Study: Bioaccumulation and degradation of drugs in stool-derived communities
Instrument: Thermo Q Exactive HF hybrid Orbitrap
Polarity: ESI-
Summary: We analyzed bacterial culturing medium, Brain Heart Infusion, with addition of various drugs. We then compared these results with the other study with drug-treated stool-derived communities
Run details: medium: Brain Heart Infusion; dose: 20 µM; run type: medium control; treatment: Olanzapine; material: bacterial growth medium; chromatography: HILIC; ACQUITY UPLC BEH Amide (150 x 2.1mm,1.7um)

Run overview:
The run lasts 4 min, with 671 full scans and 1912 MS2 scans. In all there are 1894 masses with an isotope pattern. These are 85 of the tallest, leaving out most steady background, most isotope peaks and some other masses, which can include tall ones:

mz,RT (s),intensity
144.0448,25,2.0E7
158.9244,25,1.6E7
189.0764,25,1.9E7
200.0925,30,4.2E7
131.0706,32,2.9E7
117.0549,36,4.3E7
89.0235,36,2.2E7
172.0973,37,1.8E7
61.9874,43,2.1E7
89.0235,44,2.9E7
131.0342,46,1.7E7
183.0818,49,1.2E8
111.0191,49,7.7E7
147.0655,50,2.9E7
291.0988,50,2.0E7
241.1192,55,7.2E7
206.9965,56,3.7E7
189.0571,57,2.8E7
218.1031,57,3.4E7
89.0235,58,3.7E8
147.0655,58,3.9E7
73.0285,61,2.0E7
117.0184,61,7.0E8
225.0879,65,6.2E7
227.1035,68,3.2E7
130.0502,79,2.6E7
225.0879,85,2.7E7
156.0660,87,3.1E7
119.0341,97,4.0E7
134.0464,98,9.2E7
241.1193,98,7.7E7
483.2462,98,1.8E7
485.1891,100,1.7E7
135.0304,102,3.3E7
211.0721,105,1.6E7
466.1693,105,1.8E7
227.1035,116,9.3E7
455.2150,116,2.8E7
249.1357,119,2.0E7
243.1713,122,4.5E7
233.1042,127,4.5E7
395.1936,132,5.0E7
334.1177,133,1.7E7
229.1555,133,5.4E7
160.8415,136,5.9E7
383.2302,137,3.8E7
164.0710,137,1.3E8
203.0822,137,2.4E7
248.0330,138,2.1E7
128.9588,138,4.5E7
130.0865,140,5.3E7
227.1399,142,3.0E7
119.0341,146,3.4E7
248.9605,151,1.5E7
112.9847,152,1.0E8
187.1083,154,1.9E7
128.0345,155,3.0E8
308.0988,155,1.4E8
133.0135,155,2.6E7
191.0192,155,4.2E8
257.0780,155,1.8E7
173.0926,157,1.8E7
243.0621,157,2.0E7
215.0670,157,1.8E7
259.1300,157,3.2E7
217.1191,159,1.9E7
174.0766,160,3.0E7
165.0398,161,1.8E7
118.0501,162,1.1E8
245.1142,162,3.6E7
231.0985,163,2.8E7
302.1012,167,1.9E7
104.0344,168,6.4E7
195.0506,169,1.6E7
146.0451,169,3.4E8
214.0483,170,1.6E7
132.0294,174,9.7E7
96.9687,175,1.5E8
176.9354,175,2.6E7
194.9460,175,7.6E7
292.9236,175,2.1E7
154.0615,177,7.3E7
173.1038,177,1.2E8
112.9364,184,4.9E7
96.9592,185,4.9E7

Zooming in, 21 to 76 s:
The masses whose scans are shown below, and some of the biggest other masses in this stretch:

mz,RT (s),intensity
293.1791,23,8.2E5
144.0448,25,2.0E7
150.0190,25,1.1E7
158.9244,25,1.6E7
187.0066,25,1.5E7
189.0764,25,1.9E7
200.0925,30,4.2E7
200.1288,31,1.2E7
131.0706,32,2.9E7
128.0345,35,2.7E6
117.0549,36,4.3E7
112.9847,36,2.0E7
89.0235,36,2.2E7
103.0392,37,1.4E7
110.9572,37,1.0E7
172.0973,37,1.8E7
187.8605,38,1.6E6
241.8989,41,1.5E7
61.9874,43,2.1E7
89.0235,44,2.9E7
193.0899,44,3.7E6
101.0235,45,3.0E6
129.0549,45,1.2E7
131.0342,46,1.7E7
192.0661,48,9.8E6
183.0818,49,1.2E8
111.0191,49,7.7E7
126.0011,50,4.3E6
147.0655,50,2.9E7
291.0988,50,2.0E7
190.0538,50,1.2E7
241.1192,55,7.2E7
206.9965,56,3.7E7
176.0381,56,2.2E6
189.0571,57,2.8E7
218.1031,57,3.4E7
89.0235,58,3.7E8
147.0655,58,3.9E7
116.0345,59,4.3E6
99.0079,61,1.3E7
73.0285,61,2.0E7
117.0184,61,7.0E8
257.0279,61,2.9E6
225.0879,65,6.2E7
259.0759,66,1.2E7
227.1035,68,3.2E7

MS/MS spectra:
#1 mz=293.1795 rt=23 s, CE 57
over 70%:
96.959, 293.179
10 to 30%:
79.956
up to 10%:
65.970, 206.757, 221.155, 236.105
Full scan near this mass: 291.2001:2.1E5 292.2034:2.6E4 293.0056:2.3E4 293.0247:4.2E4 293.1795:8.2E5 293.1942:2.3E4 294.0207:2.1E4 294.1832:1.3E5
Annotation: [M-H]- of C14H30O4S; a weak lead is Myristyl sulfate, CCCCCCCCCCCCCCOS(=O)(=O)O or something close to it. (p = 0.51).
Annotated peaks:
96.959 HO4S-
293.179 precursor

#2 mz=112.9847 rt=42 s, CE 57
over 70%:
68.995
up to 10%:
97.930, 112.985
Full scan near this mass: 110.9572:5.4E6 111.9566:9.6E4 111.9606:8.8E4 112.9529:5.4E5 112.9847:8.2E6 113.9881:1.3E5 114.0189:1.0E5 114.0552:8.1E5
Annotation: [M-H]- of C2HF3O2, probably Trifluoroacetic acid, O=C(O)C(F)(F)F. (p = 0.82).
Structure candidates for C2HF3O2 [M-H]-, most likely first:
Trifluoroacetic acid, O=C(O)C(F)(F)F 82%
not listed 18%
Annotated peaks:
68.995 CF3- loss of CO2
112.985 precursor

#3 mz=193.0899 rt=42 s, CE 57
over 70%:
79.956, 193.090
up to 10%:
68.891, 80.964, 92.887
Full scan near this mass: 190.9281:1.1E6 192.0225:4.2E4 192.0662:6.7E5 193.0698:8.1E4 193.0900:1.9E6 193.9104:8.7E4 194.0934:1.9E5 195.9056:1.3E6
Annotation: Best ion formula, uncertain: C8H17O3S-. (p = 0.54).
Structure candidates for C8H18O3S [M-H]-, most likely first:
octane-1-sulfonic acid, CCCCCCCCS(=O)(=O)O 41%
not listed 59%
Annotated peaks:
80.964 HO3S-
193.090 precursor

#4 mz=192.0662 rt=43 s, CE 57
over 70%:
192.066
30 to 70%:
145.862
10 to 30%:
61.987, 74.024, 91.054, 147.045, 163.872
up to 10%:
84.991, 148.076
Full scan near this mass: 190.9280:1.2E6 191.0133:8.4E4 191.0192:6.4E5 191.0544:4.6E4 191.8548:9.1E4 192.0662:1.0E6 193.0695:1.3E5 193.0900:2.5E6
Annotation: Composition C10H10NO3-; not identified further. (p = 0.99). Class: Carboxylic acids and derivatives.
Annotated peaks:
74.024 C2H4NO2-
91.054 C7H7-
147.045 C9H7O2- loss of CH3NO
148.076 C9H10NO- loss of CO2
192.066 precursor

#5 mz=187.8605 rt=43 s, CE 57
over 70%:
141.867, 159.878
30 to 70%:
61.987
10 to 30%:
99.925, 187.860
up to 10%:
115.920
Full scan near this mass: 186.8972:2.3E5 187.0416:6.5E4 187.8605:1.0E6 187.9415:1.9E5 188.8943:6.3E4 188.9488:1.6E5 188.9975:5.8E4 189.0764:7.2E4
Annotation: Reads as inorganic or metal-containing ion. (p = 0.80)

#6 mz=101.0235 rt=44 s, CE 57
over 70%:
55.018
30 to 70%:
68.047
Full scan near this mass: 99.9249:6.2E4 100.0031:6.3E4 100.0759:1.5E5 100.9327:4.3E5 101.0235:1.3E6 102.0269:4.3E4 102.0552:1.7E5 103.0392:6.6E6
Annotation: Best ion formula, uncertain: C4H5O3-. A better scan would help confirm this. (p = 0.87).
Annotated peaks:
55.018 C3H3O- loss of CH2O2

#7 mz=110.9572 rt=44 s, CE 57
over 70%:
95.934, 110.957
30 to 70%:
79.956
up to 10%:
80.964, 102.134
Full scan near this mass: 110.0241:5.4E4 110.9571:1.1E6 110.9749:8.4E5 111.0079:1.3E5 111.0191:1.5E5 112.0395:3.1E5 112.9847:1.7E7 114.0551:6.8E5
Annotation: Tentatively (sulfanylsulfonyl)methane, CS(=O)(=O)S (CH4O2S2, [M-H]-). (p = 0.53) The spectrum may be mixed.
Structure candidates for CH4O2S2 [M-H]-, most likely first:
(sulfanylsulfonyl)methane, CS(=O)(=O)S 53%
sulfinosulfanylmethane, CSS(=O)O 14%
not listed 33%

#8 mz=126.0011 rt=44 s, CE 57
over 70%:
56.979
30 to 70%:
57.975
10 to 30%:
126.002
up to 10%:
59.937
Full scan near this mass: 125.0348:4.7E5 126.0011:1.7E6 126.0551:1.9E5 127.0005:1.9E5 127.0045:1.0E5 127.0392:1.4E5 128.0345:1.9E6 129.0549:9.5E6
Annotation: Ion C5H4NOS-, likely [M-H]- of C5H5NOS; structure open. (p = 0.85).
Annotated peaks:
56.979 C2HS- loss of C3H3NO
57.975 CNS- loss of C4H4O
126.002 precursor

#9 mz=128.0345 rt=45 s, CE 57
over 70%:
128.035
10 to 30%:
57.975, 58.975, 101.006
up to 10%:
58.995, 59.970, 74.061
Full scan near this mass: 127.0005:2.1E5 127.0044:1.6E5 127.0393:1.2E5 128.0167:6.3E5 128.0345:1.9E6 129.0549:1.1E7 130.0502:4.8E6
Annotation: Best ion formula, uncertain: C5H6NO3-. A better scan would help confirm this.

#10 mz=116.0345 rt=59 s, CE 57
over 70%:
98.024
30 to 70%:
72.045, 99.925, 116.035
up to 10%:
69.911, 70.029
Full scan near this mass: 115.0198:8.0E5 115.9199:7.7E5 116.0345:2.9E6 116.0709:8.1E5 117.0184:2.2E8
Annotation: Composition C4H6NO3-; not identified further. (p = 1.00).
Annotated peaks:
70.029 C3H4NO- loss of CH2O2
72.045 C3H6NO- loss of CO2
98.024 C4H4NO2- loss of H2O
116.035 precursor

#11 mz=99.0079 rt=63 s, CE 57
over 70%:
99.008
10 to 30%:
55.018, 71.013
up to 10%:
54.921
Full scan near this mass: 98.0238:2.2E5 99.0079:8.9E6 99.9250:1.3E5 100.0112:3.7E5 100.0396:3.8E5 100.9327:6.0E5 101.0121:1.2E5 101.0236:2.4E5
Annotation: Ion C4H3O3-, likely [M-H]- of C4H4O3; structure open. (p = 0.89).
Structure candidates for C4H4O3 [M-H]-, most likely first:
Succinic anhydride, O=C1CCC(=O)O1 15%
not listed 85%
Annotated peaks:
55.018 C3H3O- loss of CO2
71.013 C3H3O2- loss of CO
99.008 precursor

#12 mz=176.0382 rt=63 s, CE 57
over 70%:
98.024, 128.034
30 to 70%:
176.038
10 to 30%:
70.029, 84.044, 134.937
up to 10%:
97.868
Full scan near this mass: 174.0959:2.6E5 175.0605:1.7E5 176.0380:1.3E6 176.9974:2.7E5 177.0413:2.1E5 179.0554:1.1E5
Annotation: [M-H]- of C6H11NO3S, probably N-formyl-l-methionine, CSCCC(NC=O)C(=O)O. (p = 0.74). Class: Carboxylic acids and derivatives.
Structure candidates for C6H11NO3S [M-H]-, most likely first:
N-formyl-l-methionine, CSCCC(NC=O)C(=O)O 74%
not listed 26%
Annotated peaks:
70.029 C3H4NO-
84.044 C4H6NO- loss of C2H4O2S
98.024 C4H4NO2- loss of C2H6OS
128.034 C5H6NO3- loss of CH4S
176.038 precursor

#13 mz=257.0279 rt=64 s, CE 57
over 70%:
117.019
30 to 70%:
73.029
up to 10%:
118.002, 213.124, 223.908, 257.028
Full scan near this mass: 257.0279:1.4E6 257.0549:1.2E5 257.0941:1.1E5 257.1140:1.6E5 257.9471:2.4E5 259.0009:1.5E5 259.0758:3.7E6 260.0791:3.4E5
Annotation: Best ion formula, uncertain: C10H9O8-. (p = 0.71).
Annotated peaks:
73.029 C3H5O2-
117.019 C4H5O4-
257.028 precursor

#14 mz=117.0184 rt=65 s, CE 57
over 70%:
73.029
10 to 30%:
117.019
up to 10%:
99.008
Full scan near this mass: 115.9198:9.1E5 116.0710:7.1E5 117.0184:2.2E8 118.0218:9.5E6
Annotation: [M-H]- of C4H6O4, probably Succinic acid, O=C(O)CCC(=O)O. (p = 0.72).
Structure candidates for C4H6O4 [M-H]-, most likely first:
Succinic acid, O=C(O)CCC(=O)O 72%
not listed 28%
Annotated peaks:
73.029 C3H5O2- loss of CO2
99.008 C4H3O3- loss of H2O
117.019 precursor

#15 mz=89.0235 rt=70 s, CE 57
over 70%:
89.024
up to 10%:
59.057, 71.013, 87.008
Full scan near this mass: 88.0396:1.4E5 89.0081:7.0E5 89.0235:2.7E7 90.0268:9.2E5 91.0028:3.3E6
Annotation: Best ion formula, uncertain: C3H5O3-.

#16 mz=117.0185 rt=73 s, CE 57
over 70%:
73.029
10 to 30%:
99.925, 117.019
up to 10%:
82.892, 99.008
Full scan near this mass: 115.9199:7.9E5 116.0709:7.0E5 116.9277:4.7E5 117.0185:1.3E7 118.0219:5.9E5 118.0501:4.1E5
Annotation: [M-H]- of C4H6O4, probably Succinic acid, O=C(O)CCC(=O)O. (p = 0.75).
Structure candidates for C4H6O4 [M-H]-, most likely first:
Succinic acid, O=C(O)CCC(=O)O 75%
not listed 25%
Annotated peaks:
73.029 C3H5O2- loss of CO2
99.008 C4H3O3- loss of H2O
117.019 precursor

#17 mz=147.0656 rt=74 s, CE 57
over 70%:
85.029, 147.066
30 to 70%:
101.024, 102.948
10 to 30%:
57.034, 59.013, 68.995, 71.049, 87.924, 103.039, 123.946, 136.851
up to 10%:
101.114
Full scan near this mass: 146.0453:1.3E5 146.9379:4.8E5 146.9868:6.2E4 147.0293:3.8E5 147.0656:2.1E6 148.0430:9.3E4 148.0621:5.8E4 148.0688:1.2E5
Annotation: Best ion formula, uncertain: C6H11O4-. (p = 0.88).
Annotated peaks:
57.034 C3H5O- loss of C3H6O3
59.013 C2H3O2- loss of C4H8O2
71.049 C4H7O- loss of C2H4O3
85.029 C4H5O2- loss of C2H6O2
101.024 C4H5O3- loss of C2H6O
103.039 C4H7O3- loss of C2H4O
147.066 precursor

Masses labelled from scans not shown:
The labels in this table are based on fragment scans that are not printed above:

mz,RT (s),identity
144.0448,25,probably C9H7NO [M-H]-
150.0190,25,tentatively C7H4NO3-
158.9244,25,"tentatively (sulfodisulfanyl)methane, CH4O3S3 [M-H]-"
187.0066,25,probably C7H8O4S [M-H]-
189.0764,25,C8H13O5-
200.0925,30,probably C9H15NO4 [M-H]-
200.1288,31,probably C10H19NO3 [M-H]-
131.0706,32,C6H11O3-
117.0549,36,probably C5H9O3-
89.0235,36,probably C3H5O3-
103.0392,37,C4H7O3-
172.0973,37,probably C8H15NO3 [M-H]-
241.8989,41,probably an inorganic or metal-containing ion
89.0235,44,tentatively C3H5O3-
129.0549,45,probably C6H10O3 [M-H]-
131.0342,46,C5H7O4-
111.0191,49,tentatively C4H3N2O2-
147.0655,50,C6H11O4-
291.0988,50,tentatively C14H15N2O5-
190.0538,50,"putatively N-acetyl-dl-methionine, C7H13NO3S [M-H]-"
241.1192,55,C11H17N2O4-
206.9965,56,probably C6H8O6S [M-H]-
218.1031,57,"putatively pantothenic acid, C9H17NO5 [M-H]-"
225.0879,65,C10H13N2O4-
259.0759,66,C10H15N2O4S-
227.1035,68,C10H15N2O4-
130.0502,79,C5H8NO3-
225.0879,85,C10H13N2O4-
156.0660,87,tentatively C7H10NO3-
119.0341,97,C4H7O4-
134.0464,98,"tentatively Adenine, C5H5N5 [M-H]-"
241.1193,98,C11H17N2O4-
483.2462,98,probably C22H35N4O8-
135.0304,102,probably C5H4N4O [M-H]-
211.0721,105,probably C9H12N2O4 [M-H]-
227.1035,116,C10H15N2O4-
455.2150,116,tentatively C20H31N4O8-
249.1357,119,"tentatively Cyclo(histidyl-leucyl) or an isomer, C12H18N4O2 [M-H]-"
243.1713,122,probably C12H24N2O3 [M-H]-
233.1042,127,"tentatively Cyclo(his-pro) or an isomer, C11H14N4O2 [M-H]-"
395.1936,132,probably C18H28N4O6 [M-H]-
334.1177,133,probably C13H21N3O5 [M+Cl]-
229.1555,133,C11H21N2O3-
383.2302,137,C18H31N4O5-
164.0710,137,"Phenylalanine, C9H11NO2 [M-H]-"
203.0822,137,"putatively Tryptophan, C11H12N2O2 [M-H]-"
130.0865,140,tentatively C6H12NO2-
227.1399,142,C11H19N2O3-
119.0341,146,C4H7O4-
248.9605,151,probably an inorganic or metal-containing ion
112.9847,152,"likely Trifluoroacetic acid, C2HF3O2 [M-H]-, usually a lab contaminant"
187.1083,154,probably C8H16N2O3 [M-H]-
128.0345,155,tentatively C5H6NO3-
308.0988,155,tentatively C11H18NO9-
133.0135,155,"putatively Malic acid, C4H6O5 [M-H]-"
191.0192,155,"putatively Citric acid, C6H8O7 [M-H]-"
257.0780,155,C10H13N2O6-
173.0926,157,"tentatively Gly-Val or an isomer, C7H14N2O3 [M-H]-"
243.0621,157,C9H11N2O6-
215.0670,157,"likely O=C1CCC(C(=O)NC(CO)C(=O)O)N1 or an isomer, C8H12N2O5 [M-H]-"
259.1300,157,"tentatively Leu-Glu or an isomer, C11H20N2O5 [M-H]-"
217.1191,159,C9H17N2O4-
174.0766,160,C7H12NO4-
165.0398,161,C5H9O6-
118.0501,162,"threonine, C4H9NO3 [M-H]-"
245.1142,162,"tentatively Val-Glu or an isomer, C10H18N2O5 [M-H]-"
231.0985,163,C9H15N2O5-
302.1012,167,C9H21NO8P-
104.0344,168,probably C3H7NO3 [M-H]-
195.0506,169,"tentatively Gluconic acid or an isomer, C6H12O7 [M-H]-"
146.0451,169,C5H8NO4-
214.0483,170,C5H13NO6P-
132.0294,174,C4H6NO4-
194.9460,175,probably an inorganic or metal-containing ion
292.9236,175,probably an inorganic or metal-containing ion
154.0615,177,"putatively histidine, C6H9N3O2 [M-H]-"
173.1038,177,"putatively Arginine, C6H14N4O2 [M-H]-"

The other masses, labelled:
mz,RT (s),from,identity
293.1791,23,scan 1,"tentatively Myristyl sulfate or an isomer, C14H30O4S [M-H]-, usually a lab contaminant"
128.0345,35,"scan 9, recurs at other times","tentatively C5H6NO3- (perhaps background, or a peak's tail)"
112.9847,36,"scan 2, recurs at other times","likely Trifluoroacetic acid, C2HF3O2 [M-H]-, usually a lab contaminant (perhaps background, or a peak's tail)"
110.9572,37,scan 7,"tentatively (sulfanylsulfonyl)methane, CH4O2S2 [M-H]- (the spectrum may be mixed)"
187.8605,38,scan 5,probably an inorganic or metal-containing ion
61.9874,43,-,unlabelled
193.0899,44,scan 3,tentatively C8H17O3S-
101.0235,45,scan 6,tentatively C4H5O3-
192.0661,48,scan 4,C10H10NO3-
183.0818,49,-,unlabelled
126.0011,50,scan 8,probably C5H5NOS [M-H]-
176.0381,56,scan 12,"likely N-formyl-l-methionine, C6H11NO3S [M-H]-"
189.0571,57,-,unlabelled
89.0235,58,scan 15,tentatively C3H5O3-
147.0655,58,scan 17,tentatively C6H11O4-
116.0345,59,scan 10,C4H6NO3-
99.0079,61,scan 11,probably C4H4O3 [M-H]-
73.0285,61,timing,probably an in-source fragment of the molecule that gives 117.0184 (likely Succinic acid)
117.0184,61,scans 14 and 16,"likely Succinic acid, C4H6O4 [M-H]-"
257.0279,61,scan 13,tentatively C10H9O8-
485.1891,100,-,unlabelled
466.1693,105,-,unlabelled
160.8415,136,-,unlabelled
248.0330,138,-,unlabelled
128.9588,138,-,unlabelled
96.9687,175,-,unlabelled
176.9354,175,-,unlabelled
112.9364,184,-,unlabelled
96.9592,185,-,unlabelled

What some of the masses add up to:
- At 61 s, 2 masses probably come from one molecule, likely Succinic acid (C4H6O4): 117.0184 [M-H]- and 73.0285 fragment.